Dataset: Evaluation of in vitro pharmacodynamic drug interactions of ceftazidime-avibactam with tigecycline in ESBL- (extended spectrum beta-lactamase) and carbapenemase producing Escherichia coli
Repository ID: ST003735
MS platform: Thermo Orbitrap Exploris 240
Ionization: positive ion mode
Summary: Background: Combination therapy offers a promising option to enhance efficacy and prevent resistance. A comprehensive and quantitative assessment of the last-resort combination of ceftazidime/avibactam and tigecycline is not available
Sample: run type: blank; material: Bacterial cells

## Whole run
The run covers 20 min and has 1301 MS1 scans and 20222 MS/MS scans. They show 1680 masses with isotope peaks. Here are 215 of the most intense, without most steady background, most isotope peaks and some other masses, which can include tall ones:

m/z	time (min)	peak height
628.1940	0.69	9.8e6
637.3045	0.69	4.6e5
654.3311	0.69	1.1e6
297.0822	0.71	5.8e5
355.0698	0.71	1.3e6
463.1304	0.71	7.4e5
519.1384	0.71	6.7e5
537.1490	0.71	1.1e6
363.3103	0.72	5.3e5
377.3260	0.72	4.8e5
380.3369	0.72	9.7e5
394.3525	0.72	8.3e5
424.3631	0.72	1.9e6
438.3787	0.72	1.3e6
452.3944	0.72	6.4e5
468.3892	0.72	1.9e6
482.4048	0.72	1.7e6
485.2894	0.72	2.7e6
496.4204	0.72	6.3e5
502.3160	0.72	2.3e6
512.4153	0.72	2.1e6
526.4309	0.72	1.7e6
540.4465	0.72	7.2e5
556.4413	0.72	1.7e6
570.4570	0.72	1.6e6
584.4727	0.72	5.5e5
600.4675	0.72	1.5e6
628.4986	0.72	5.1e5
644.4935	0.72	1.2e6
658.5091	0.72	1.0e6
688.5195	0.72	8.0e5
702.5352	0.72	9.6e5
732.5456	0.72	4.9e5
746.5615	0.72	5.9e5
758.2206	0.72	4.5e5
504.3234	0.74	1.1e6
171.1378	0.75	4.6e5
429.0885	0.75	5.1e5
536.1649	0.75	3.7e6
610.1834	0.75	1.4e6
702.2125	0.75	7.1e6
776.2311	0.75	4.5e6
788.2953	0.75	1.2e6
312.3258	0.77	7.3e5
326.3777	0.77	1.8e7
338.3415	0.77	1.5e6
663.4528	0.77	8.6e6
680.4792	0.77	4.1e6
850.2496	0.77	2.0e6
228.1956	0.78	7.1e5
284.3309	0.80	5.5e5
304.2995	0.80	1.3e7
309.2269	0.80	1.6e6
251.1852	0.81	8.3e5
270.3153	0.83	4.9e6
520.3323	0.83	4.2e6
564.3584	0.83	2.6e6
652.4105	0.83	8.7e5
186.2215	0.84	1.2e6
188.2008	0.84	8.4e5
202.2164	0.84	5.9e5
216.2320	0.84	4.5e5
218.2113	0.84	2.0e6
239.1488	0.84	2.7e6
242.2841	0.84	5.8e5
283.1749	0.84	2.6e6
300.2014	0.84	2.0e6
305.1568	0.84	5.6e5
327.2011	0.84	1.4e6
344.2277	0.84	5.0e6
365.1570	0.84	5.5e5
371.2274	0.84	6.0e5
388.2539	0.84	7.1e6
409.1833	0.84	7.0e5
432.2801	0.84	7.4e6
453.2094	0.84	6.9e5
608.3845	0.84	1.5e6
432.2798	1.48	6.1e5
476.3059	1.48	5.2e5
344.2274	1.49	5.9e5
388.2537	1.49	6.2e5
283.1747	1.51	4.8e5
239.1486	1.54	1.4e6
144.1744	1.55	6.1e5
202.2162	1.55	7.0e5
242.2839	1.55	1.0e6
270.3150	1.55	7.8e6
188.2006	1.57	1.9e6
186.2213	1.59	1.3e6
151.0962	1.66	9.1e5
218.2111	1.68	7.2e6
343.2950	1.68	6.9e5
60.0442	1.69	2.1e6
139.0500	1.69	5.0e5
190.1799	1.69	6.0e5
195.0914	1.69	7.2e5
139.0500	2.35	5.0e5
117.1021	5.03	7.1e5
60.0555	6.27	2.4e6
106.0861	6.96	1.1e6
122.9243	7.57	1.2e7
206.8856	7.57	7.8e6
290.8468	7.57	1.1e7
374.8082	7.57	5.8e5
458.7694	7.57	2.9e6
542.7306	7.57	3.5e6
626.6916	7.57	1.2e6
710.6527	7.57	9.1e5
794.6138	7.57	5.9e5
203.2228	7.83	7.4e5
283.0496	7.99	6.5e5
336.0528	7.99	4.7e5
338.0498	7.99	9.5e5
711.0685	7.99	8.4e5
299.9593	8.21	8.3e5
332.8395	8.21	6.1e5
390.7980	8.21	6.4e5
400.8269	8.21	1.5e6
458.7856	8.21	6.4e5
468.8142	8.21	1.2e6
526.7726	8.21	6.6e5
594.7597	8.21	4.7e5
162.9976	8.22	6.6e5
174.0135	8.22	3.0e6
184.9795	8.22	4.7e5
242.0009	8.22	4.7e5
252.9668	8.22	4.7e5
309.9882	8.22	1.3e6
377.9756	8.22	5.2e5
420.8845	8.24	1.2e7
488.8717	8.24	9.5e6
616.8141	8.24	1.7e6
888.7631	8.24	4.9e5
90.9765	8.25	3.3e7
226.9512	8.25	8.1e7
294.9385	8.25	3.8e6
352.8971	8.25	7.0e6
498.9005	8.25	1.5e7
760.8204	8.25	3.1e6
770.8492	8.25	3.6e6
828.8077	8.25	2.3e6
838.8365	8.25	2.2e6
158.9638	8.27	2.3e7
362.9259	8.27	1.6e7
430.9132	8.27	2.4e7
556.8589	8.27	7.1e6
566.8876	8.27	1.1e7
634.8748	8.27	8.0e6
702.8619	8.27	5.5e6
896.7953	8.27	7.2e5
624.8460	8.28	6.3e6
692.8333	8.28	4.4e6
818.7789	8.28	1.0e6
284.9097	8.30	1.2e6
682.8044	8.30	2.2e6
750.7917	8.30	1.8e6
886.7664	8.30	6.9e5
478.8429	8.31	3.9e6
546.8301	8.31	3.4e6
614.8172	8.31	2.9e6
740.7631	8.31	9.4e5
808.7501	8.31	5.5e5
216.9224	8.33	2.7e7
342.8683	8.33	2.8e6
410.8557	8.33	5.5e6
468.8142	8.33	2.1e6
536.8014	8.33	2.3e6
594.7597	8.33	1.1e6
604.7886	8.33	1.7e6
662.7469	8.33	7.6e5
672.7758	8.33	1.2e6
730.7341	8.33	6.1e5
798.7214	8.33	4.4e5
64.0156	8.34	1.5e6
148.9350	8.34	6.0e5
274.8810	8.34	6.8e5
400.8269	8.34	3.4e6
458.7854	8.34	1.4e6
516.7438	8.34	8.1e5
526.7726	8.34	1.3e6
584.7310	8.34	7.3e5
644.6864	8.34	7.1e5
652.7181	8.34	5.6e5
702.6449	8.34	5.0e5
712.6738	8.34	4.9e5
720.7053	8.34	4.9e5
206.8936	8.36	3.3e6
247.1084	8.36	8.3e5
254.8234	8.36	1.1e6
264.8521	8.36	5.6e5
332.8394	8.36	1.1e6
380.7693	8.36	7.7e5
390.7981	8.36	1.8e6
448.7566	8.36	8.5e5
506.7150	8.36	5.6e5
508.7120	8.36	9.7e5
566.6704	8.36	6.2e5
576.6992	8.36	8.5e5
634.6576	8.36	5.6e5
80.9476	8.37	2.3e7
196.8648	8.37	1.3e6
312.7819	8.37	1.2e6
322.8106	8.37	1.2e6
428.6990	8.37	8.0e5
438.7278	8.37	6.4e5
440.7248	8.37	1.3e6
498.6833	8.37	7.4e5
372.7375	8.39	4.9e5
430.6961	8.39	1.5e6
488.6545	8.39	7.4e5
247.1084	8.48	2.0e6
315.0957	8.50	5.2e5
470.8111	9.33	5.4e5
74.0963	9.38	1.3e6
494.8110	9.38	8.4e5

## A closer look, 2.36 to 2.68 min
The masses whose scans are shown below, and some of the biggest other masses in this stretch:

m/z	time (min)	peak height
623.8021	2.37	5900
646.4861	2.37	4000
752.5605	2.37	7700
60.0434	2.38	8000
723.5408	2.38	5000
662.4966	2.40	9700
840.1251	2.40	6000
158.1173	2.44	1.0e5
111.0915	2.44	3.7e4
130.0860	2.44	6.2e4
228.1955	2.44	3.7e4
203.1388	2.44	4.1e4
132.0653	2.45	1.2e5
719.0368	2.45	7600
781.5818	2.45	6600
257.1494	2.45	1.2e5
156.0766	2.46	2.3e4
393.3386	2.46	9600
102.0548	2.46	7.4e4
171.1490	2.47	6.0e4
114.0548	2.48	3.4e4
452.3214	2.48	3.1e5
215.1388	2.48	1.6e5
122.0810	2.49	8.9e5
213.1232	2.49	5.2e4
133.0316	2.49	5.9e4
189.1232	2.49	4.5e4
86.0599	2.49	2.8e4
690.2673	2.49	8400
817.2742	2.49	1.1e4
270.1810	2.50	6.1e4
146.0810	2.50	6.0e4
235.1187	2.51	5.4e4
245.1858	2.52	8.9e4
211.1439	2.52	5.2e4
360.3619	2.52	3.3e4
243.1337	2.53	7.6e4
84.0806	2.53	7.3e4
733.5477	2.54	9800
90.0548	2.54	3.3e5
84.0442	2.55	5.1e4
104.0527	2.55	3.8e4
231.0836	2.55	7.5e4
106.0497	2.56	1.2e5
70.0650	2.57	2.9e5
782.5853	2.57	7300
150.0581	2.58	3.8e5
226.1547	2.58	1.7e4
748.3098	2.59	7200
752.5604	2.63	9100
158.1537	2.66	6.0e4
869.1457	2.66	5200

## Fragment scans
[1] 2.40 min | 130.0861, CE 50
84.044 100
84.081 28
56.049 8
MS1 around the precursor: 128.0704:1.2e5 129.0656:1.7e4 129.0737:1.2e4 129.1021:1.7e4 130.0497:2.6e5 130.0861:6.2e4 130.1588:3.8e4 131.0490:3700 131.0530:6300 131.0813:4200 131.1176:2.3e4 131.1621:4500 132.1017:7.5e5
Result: Losses from the precursor: C2H6O to 84.044. Tentatively Pipecolic acid, O=C(O)C1CCCCN1 (C6H11NO2, [M+H]+). Estimated probability 0.69. The spectrum may be mixed.
Candidates for C6H11NO2 [M+H]+, with the chance of each:
- Pipecolic acid, O=C(O)C1CCCCN1, p=0.69
- something else, p=0.31

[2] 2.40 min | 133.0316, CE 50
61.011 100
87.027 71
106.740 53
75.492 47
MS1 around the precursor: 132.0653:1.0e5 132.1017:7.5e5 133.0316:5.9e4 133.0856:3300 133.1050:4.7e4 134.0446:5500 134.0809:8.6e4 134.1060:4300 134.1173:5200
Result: Losses from the precursor: CH2O2 to 87.027. Fragments: 87.027 C4H7S+, 61.011 C2H5S+. The ion is C5H9O2S+. Estimated probability 1.00.

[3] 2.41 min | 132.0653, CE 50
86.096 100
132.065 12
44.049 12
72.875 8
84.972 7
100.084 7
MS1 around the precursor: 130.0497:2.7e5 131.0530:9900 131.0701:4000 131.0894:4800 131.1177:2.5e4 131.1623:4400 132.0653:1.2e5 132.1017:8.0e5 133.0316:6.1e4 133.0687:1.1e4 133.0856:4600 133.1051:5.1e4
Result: The ion is C5H10NO3+. This scan alone may not settle the call. Much of the strong signal is not assigned to this ion. The spectrum may be mixed.

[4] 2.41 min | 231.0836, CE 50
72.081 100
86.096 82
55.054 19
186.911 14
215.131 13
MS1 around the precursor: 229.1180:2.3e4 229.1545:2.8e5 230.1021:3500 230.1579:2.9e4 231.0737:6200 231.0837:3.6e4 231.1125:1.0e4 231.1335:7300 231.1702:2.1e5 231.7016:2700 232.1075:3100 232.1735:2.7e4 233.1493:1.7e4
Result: Unassigned. The spectrum may be mixed.

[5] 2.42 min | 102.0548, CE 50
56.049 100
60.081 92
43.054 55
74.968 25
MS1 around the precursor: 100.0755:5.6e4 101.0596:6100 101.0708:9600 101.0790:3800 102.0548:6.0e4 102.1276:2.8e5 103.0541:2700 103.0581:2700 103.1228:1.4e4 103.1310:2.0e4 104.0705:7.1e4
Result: Losses from the precursor: CH2O2 to 56.049. Assigned product ions: 56.049 C3H6N+, 43.054 C3H7+. Likely formula C4H7NO2 ([M+H]+, ion C4H8NO2+). Estimated probability 0.70. The spectrum may be mixed.

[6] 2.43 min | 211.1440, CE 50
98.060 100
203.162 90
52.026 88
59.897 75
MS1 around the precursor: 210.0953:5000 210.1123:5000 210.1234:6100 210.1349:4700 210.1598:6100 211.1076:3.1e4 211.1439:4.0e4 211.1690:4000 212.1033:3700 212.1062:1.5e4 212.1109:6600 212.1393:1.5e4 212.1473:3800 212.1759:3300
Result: Tentative composition C11H19N2O2+. Much of the strong signal is not assigned to this ion.

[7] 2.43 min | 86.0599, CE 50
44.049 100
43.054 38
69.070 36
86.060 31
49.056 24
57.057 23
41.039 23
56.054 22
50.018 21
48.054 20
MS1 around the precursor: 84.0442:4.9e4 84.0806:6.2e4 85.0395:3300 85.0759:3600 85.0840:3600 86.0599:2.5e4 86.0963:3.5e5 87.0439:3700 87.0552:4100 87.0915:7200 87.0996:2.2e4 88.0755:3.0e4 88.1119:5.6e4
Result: Losses from the precursor: C2H2O to 44.049, HNCO to 43.054. Fragment formulas: 44.049 C2H6N+, 43.054 C3H7+, 41.039 C3H5+. Likely formula C4H7NO ([M+H]+, ion C4H8NO+). Estimated probability 0.86. The spectrum may be mixed.
Candidates for C4H7NO [M+H]+, with the chance of each:
- pyrrolidin-3-one, O=C1CCNC1, p=0.10
- 2-methylazetidin-3-one, CC1NCC1=O, p=0.03
- something else, p=0.87

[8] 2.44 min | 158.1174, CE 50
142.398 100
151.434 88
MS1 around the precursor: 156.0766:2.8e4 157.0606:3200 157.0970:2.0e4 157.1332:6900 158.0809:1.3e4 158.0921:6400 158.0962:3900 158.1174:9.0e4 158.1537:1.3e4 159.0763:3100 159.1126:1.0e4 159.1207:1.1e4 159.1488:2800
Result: The ion is C8H16NO2+. This scan alone may not settle the call. Much of the strong signal is not assigned to this ion.

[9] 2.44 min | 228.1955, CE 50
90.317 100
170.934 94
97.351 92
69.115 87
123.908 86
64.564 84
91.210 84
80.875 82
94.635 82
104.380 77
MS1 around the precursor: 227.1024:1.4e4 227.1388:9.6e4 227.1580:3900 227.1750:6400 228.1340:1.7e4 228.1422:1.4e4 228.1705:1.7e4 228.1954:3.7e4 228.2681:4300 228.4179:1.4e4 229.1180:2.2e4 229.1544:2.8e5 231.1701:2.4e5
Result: Tentative composition C13H26NO2+. Much of the strong signal is not assigned to this ion. The spectrum may be mixed.

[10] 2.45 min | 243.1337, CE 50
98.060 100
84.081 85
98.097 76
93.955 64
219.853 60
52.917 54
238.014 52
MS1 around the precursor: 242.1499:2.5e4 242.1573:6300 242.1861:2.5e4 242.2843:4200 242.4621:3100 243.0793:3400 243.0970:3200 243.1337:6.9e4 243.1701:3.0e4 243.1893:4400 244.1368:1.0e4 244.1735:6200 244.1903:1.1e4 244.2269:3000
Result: Assigned ions: 98.097 C6H12N+, 98.060 C5H8NO+, 84.081 C5H10N+. Tentative composition C11H19N2O4+. Estimated probability 0.64.

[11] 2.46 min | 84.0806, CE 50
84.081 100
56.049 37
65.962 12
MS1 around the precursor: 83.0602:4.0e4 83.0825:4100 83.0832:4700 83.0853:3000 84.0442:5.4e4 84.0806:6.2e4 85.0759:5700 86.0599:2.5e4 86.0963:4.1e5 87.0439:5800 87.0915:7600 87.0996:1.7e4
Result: Losses from the precursor: C2H4 to 56.049. The ion is C5H10N+. This scan alone may not settle the call. Estimated probability 0.98.
Candidates for C5H9N [M+H]+, with the chance of each:
- 2-Methylbutyronitrile, CCC(C)C#N, p=0.14
- 1-methyl-1-azaspiro[2.2]pentane, CN1CC12CC2, p=0.03
- something else, p=0.83

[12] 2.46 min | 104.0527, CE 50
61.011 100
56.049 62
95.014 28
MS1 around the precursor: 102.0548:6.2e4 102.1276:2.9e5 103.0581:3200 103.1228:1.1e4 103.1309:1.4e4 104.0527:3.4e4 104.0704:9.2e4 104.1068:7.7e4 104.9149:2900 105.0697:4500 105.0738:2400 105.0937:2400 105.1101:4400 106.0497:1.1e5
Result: Losses from the precursor: CH4S to 56.049. Likely formula C4H9NS ([M+H]+, ion C4H10NS+). Estimated probability 0.89. The spectrum may be mixed.
Candidates for C4H9NS [M+H]+, with the chance of each:
- 2-(aziridin-1-yl)ethanethiol, SCCN1CC1, p=0.05
- 1-methylsulfanylpropan-2-imine, CSCC(C)=N, p=0.05
- 1-(methylsulfanylmethyl)aziridine, CSCN1CC1, p=0.04
- something else, p=0.86

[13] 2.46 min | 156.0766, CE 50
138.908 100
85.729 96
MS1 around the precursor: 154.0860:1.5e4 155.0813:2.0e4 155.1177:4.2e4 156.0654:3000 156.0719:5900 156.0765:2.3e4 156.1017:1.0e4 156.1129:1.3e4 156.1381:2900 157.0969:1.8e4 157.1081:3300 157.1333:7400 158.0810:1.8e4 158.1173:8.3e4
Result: The ion is C6H10N3O2+. This scan alone may not settle the call. Much of the strong signal is not assigned to this ion. The spectrum may be mixed.

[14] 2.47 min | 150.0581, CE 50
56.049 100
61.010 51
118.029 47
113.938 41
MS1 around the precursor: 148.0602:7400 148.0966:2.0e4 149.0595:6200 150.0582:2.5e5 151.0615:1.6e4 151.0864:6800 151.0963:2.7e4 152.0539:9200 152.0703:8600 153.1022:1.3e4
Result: Likely formula C5H11NO2S ([M+H]+, ion C5H12NO2S+). Estimated probability 0.84.
Candidates for C5H11NO2S [M+H]+, with the chance of each:
- Methionine, CSCCC(N)C(=O)O, p=0.32
- 1-aci-nitro-omega-(methylsulfanyl)alkane, CSCCCC=[N+]([O-])O, p=0.05
- something else, p=0.63

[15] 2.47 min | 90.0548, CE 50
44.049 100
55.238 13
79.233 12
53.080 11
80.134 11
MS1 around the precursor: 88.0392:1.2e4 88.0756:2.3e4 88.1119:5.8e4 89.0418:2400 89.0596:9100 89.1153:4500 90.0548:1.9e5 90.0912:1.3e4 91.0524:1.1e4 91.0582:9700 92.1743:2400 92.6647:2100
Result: Losses from the precursor: CH2O2 to 44.049. Tentatively Alanine, CC(N)C(=O)O (C3H7NO2, [M+H]+). Estimated probability 0.51. Likely class: Carboxylic acids and derivatives.
Candidates for C3H7NO2 [M+H]+, with the chance of each:
- Alanine, CC(N)C(=O)O, p=0.51
- Sarcosine, CNCC(=O)O, p=0.13
- something else, p=0.36

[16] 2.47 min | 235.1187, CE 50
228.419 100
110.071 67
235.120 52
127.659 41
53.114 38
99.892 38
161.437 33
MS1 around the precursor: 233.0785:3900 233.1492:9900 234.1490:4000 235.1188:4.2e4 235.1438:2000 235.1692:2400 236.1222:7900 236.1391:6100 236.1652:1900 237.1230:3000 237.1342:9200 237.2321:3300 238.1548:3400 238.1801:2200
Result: The ion is C11H15N4O2+. This scan alone may not settle the call. Much of the strong signal is not assigned to this ion.

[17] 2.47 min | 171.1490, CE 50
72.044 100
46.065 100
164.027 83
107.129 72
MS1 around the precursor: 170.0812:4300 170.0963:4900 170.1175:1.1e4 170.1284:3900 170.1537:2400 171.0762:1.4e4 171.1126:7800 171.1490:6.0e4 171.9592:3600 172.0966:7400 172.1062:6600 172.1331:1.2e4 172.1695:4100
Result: Likely formula C9H18N2O ([M+H]+, ion C9H19N2O+). Estimated probability 0.87.

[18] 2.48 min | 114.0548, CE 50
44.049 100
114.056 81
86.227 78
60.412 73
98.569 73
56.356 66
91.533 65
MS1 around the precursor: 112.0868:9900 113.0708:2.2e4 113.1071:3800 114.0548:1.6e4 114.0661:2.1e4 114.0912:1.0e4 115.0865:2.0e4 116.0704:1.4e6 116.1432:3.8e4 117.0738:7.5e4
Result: The ion is C5H8NO2+. This scan alone may not settle the call. Much of the strong signal is not assigned to this ion. The spectrum may be mixed.

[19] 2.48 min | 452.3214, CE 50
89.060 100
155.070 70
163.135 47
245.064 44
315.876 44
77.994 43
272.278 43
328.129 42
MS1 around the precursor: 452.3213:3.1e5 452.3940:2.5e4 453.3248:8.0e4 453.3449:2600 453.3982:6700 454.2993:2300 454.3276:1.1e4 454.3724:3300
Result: Tentative composition C22H46NO8+. This scan alone may not settle the call. Estimated probability 0.86.

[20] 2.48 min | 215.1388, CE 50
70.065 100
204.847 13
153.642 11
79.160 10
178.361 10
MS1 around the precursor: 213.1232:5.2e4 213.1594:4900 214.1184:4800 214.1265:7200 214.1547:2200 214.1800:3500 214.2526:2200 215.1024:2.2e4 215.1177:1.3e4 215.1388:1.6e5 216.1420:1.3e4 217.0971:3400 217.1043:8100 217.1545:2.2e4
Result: Likely formula C10H18N2O3 ([M+H]+, ion C10H19N2O3+). Estimated probability 0.79. Likely class: Carboxylic acids and derivatives.
Candidates for C10H18N2O3 [M+H]+, with the chance of each:
- H-Pro-Val-OH, CC(C)C(NC(=O)C1CCCN1)C(=O)O, p=0.15
- something else, p=0.85

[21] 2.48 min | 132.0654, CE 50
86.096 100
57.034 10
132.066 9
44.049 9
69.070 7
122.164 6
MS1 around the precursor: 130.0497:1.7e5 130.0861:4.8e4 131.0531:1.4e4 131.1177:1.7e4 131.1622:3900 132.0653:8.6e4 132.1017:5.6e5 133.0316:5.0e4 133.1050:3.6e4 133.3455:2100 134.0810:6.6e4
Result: The ion is C5H10NO3+. This scan alone may not settle the call. Much of the strong signal is not assigned to this ion. The spectrum may be mixed.

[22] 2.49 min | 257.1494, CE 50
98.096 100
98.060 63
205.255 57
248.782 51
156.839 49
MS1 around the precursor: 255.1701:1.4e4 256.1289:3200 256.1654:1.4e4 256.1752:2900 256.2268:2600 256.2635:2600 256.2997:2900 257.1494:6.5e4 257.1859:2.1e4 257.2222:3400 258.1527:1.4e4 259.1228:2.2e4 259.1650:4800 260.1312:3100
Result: Likely formula C12H20N2O4 ([M+H]+, ion C12H21N2O4+). Estimated probability 0.71. Likely class: Carboxylic acids and derivatives. This scan alone may not settle the call.
Candidates for C12H20N2O4 [M+H]+, with the chance of each:
- CCC(C)C(NC(=O)CN1CCCC1=O)C(=O)O, p=0.09
- CC(C)CC(NC(=O)C1CCCN1C=O)C(=O)O (in silico), p=0.05
- CCC(C)C(NC(=O)C1CCCN1C=O)C(=O)O (in silico), p=0.05
- CC(C)CC(NC(=O)CN1CCCC1=O)C(=O)O, p=0.03
- something else, p=0.78

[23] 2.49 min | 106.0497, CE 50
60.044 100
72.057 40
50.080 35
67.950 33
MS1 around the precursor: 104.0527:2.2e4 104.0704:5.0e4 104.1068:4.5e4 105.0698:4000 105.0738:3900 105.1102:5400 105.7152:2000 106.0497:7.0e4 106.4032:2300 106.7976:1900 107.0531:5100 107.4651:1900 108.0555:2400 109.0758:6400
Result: Losses from the precursor: CH2O2 to 60.044. Likely formula C3H7NO3 ([M+H]+, ion C3H8NO3+). Much of the strong signal is not assigned to this ion.

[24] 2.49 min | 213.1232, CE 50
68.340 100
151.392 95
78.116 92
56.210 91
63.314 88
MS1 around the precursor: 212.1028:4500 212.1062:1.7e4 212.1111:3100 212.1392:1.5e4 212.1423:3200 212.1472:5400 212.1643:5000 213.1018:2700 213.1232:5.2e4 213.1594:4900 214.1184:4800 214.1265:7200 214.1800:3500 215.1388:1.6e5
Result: The ion is C10H17N2O3+. This ion alone may not settle the call. Much of the strong signal is not assigned to this ion.

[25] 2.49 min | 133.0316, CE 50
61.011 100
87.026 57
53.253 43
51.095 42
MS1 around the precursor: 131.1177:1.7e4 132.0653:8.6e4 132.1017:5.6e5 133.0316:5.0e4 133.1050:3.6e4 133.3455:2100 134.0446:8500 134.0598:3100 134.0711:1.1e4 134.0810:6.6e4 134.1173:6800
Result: Losses from the precursor: CH2O2 to 87.026. Fragment formulas: 87.026 C4H7S+, 61.011 C2H5S+. The ion is C5H9O2S+. Estimated probability 1.00.

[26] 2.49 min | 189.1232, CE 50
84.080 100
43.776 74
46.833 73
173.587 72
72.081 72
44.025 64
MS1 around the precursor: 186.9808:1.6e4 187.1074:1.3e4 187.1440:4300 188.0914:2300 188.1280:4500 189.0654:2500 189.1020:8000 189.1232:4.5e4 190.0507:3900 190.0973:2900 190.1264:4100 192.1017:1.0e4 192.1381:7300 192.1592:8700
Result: Likely formula C8H16N2O3 ([M+H]+, ion C8H17N2O3+). Estimated probability 0.74. Likely class: Carboxylic acids and derivatives.

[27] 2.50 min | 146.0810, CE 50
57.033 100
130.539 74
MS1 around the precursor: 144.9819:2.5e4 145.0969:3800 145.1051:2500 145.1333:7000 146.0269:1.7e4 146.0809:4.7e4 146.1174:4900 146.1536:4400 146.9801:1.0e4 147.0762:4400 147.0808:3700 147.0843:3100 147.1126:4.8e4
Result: The ion is C6H12NO3+. This scan alone may not settle the call. Estimated probability 0.95.

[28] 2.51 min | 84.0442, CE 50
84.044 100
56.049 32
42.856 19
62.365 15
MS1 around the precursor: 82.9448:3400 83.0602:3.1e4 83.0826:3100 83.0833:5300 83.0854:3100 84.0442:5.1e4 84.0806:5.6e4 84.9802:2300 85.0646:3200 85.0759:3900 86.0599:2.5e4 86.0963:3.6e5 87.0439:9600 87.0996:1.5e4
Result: Losses from the precursor: CO to 56.049. The ion is C4H6NO+. This scan alone may not settle the call. The spectrum may be mixed.

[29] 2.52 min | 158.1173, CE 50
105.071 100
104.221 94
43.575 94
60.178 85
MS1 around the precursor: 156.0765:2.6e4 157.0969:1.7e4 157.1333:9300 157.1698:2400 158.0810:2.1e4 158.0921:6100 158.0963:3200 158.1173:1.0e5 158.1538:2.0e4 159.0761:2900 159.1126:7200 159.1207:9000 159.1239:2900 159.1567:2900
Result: The ion is C8H16NO2+. This scan alone may not settle the call. Much of the strong signal is not assigned to this ion.

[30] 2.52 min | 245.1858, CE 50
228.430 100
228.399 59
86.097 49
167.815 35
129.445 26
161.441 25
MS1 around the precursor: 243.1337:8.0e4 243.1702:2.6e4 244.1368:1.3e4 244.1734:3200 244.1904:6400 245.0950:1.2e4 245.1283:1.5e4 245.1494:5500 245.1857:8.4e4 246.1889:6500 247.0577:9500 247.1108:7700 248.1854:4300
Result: The ion is C12H25N2O3+. This scan alone may not settle the call. Much of the strong signal is not assigned to this ion.

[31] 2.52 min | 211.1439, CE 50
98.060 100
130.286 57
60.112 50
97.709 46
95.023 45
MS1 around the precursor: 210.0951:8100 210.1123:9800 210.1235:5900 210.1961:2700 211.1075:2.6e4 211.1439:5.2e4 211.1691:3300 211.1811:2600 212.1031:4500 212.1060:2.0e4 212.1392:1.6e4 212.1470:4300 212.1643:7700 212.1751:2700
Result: The ion is C11H19N2O2+. This scan alone may not settle the call.

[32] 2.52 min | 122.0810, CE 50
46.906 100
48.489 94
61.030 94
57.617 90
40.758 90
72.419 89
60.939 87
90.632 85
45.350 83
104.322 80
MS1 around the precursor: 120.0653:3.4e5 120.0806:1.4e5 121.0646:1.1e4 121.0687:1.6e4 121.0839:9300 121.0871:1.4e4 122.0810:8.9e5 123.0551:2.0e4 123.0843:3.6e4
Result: Tentative composition C4H12NO3+. Much of the strong signal is not assigned to this ion.

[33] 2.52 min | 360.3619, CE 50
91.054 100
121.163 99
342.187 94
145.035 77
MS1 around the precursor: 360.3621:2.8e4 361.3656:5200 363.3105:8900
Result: Tentative composition C25H46N+. Much of the strong signal is not assigned to this ion.

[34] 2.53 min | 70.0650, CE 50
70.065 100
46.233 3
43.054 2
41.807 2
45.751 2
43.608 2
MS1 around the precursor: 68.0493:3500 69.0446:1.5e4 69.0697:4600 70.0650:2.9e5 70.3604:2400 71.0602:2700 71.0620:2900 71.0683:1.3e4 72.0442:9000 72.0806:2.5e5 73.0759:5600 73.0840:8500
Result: Losses from the precursor: HCN to 43.054. The ion is C4H8N+. This scan alone may not settle the call.

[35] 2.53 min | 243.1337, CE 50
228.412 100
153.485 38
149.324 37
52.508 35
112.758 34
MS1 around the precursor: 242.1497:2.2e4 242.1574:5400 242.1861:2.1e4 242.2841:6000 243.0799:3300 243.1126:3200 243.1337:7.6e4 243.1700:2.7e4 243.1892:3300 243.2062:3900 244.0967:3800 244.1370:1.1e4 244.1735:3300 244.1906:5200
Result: The ion is C11H19N2O4+. This scan alone may not settle the call. Much of the strong signal is not assigned to this ion.

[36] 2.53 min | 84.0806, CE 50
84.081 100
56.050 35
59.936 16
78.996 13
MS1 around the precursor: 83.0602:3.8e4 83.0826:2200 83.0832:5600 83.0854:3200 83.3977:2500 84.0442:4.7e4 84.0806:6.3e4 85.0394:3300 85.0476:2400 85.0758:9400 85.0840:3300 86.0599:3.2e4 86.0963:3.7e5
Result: The ion is C5H10N+. Estimated probability 1.00.
Candidates for C5H9N [M+H]+, with the chance of each:
- Pentanenitrile, CCCCC#N, p=0.13
- 2-Methylbutyronitrile, CCC(C)C#N, p=0.03
- something else, p=0.84

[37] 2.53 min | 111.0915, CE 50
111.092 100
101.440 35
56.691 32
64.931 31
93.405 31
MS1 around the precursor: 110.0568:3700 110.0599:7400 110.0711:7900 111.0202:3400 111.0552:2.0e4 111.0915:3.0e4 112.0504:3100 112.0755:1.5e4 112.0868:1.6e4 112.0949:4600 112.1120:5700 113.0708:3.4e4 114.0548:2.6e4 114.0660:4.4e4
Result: Tentative composition C6H11N2+. This ion alone may not settle the call. Much of the strong signal is not assigned to this ion.

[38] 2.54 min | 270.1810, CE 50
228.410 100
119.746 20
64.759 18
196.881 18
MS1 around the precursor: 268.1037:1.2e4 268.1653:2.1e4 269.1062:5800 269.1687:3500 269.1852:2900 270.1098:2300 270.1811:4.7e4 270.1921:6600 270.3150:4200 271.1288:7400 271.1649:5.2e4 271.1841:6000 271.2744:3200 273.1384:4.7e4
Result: The ion is C13H24N3O3+. This scan alone may not settle the call. Much of the strong signal is not assigned to this ion.

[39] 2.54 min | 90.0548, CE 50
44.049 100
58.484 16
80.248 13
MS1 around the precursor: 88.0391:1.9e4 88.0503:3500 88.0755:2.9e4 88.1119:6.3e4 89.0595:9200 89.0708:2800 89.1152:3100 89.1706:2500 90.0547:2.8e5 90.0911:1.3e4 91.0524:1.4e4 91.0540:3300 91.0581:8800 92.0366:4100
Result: Losses from the precursor: CH2O2 to 44.049. Likely formula C3H7NO2 ([M+H]+, ion C3H8NO2+). This scan alone may not settle the call. Estimated probability 0.78.
Candidates for C3H7NO2 [M+H]+, with the chance of each:
- Alanine, CC(N)C(=O)O, p=0.31
- Ethyl carbamate, CCOC(N)=O, p=0.05
- beta-Alanine, NCCC(=O)O, p=0.03
- something else, p=0.61

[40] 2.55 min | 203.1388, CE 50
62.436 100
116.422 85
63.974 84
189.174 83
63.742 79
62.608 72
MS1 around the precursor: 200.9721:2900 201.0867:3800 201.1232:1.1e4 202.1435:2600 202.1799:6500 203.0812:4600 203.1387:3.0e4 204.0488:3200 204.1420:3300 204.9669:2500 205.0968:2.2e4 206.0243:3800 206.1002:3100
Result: The ion is C9H19N2O3+. This scan alone may not settle the call. Much of the strong signal is not assigned to this ion.

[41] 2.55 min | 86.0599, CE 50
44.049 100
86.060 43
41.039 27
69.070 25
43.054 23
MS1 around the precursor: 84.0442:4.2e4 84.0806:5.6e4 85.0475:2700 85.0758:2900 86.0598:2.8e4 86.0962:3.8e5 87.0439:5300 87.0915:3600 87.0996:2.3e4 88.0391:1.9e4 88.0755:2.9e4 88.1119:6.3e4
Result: Losses from the precursor: C2H2O to 44.049. Likely formula C4H7NO ([M+H]+, ion C4H8NO+). Estimated probability 0.88. The spectrum may be mixed.
Candidates for C4H7NO [M+H]+, with the chance of each:
- pyrrolidin-3-one, O=C1CCNC1, p=0.10
- 2-methylazetidin-3-one, CC1NCC1=O, p=0.03
- something else, p=0.87

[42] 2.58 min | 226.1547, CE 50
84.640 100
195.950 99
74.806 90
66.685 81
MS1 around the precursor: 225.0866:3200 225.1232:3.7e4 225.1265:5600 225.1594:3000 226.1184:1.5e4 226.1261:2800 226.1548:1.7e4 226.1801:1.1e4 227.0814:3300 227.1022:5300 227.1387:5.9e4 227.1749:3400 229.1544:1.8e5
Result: The ion is C11H20N3O2+. This scan alone may not settle the call. Much of the strong signal is not assigned to this ion. The spectrum may be mixed.

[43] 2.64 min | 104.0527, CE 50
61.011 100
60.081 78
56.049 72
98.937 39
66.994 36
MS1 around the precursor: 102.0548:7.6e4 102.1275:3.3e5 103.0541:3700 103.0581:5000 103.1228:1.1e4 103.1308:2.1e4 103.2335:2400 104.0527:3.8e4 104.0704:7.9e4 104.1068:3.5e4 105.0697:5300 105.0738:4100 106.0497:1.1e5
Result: Losses from the precursor: CH4S to 56.049. Likely formula C4H9NS ([M+H]+, ion C4H10NS+). Estimated probability 0.89. The spectrum may be mixed.

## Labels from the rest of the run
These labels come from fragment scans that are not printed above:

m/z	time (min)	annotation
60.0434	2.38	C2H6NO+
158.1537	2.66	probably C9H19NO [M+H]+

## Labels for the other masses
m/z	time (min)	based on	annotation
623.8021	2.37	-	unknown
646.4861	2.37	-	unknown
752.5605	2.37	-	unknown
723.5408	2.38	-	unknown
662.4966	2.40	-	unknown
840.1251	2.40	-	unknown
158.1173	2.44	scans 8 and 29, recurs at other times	probably C8H16NO2+ (the spectrum may be mixed) (perhaps background, or a peak's tail)
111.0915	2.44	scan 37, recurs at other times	tentatively C6H11N2+ (the spectrum may be mixed) (perhaps background, or a peak's tail)
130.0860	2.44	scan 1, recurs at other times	tentatively Pipecolic acid, C6H11NO2 [M+H]+ (the spectrum may be mixed) (perhaps background, or a peak's tail)
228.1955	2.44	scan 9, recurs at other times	tentatively C13H26NO2+ (the spectrum may be mixed) (perhaps background, or a peak's tail)
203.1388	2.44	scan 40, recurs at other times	probably C9H19N2O3+ (the spectrum may be mixed) (perhaps background, or a peak's tail)
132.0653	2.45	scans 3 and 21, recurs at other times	probably C5H10NO3+ (the spectrum may be mixed) (perhaps background, or a peak's tail)
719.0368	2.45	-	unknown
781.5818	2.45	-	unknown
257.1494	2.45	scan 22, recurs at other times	probably C12H20N2O4 [M+H]+ (perhaps background, or a peak's tail)
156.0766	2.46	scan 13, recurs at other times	probably C6H10N3O2+ (the spectrum may be mixed) (perhaps background, or a peak's tail)
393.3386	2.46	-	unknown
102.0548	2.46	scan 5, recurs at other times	probably C4H7NO2 [M+H]+ (the spectrum may be mixed) (perhaps background, or a peak's tail)
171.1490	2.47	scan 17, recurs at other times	probably C9H18N2O [M+H]+ (perhaps background, or a peak's tail)
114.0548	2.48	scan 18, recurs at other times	probably C5H8NO2+ (the spectrum may be mixed) (perhaps background, or a peak's tail)
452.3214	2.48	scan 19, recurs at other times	tentatively C22H46NO8+ (perhaps background, or a peak's tail)
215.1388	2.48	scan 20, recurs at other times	probably C10H18N2O3 [M+H]+ (perhaps background, or a peak's tail)
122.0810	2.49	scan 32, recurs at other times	tentatively C4H12NO3+ (the spectrum may be mixed) (perhaps background, or a peak's tail)
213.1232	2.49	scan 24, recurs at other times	probably C10H17N2O3+ (the spectrum may be mixed) (perhaps background, or a peak's tail)
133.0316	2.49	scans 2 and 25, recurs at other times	C5H9O2S+ (perhaps background, or a peak's tail)
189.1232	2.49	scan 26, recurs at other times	probably C8H16N2O3 [M+H]+ (perhaps background, or a peak's tail)
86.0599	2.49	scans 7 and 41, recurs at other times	probably C4H7NO [M+H]+ (the spectrum may be mixed) (perhaps background, or a peak's tail)
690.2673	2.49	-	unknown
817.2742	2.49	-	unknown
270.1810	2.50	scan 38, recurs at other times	probably C13H24N3O3+ (the spectrum may be mixed) (perhaps background, or a peak's tail)
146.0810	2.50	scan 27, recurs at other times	probably C6H12NO3+ (perhaps background, or a peak's tail)
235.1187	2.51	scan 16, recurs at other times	probably C11H15N4O2+ (the spectrum may be mixed) (perhaps background, or a peak's tail)
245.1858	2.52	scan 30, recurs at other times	probably C12H25N2O3+ (the spectrum may be mixed) (perhaps background, or a peak's tail)
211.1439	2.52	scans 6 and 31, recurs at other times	tentatively C11H19N2O2+ (the spectrum may be mixed) (perhaps background, or a peak's tail)
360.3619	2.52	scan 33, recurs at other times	tentatively C25H46N+ (the spectrum may be mixed) (perhaps background, or a peak's tail)
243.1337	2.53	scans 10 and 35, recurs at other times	tentatively C11H19N2O4+ (perhaps background, or a peak's tail)
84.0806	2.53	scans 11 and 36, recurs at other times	probably C5H10N+ (perhaps background, or a peak's tail)
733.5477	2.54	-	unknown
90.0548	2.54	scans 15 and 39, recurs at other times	tentatively Alanine, C3H7NO2 [M+H]+ (perhaps background, or a peak's tail)
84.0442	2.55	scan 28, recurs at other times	probably C4H6NO+ (the spectrum may be mixed) (perhaps background, or a peak's tail)
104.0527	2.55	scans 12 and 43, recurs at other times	probably C4H9NS [M+H]+ (the spectrum may be mixed) (perhaps background, or a peak's tail)
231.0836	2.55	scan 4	unknown
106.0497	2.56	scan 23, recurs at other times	probably C3H7NO3 [M+H]+ (the spectrum may be mixed) (perhaps background, or a peak's tail)
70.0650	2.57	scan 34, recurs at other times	probably C4H8N+ (perhaps background, or a peak's tail)
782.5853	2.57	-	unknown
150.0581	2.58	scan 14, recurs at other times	probably C5H11NO2S [M+H]+ (perhaps background, or a peak's tail)
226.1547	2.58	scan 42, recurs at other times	probably C11H20N3O2+ (the spectrum may be mixed) (perhaps background, or a peak's tail)
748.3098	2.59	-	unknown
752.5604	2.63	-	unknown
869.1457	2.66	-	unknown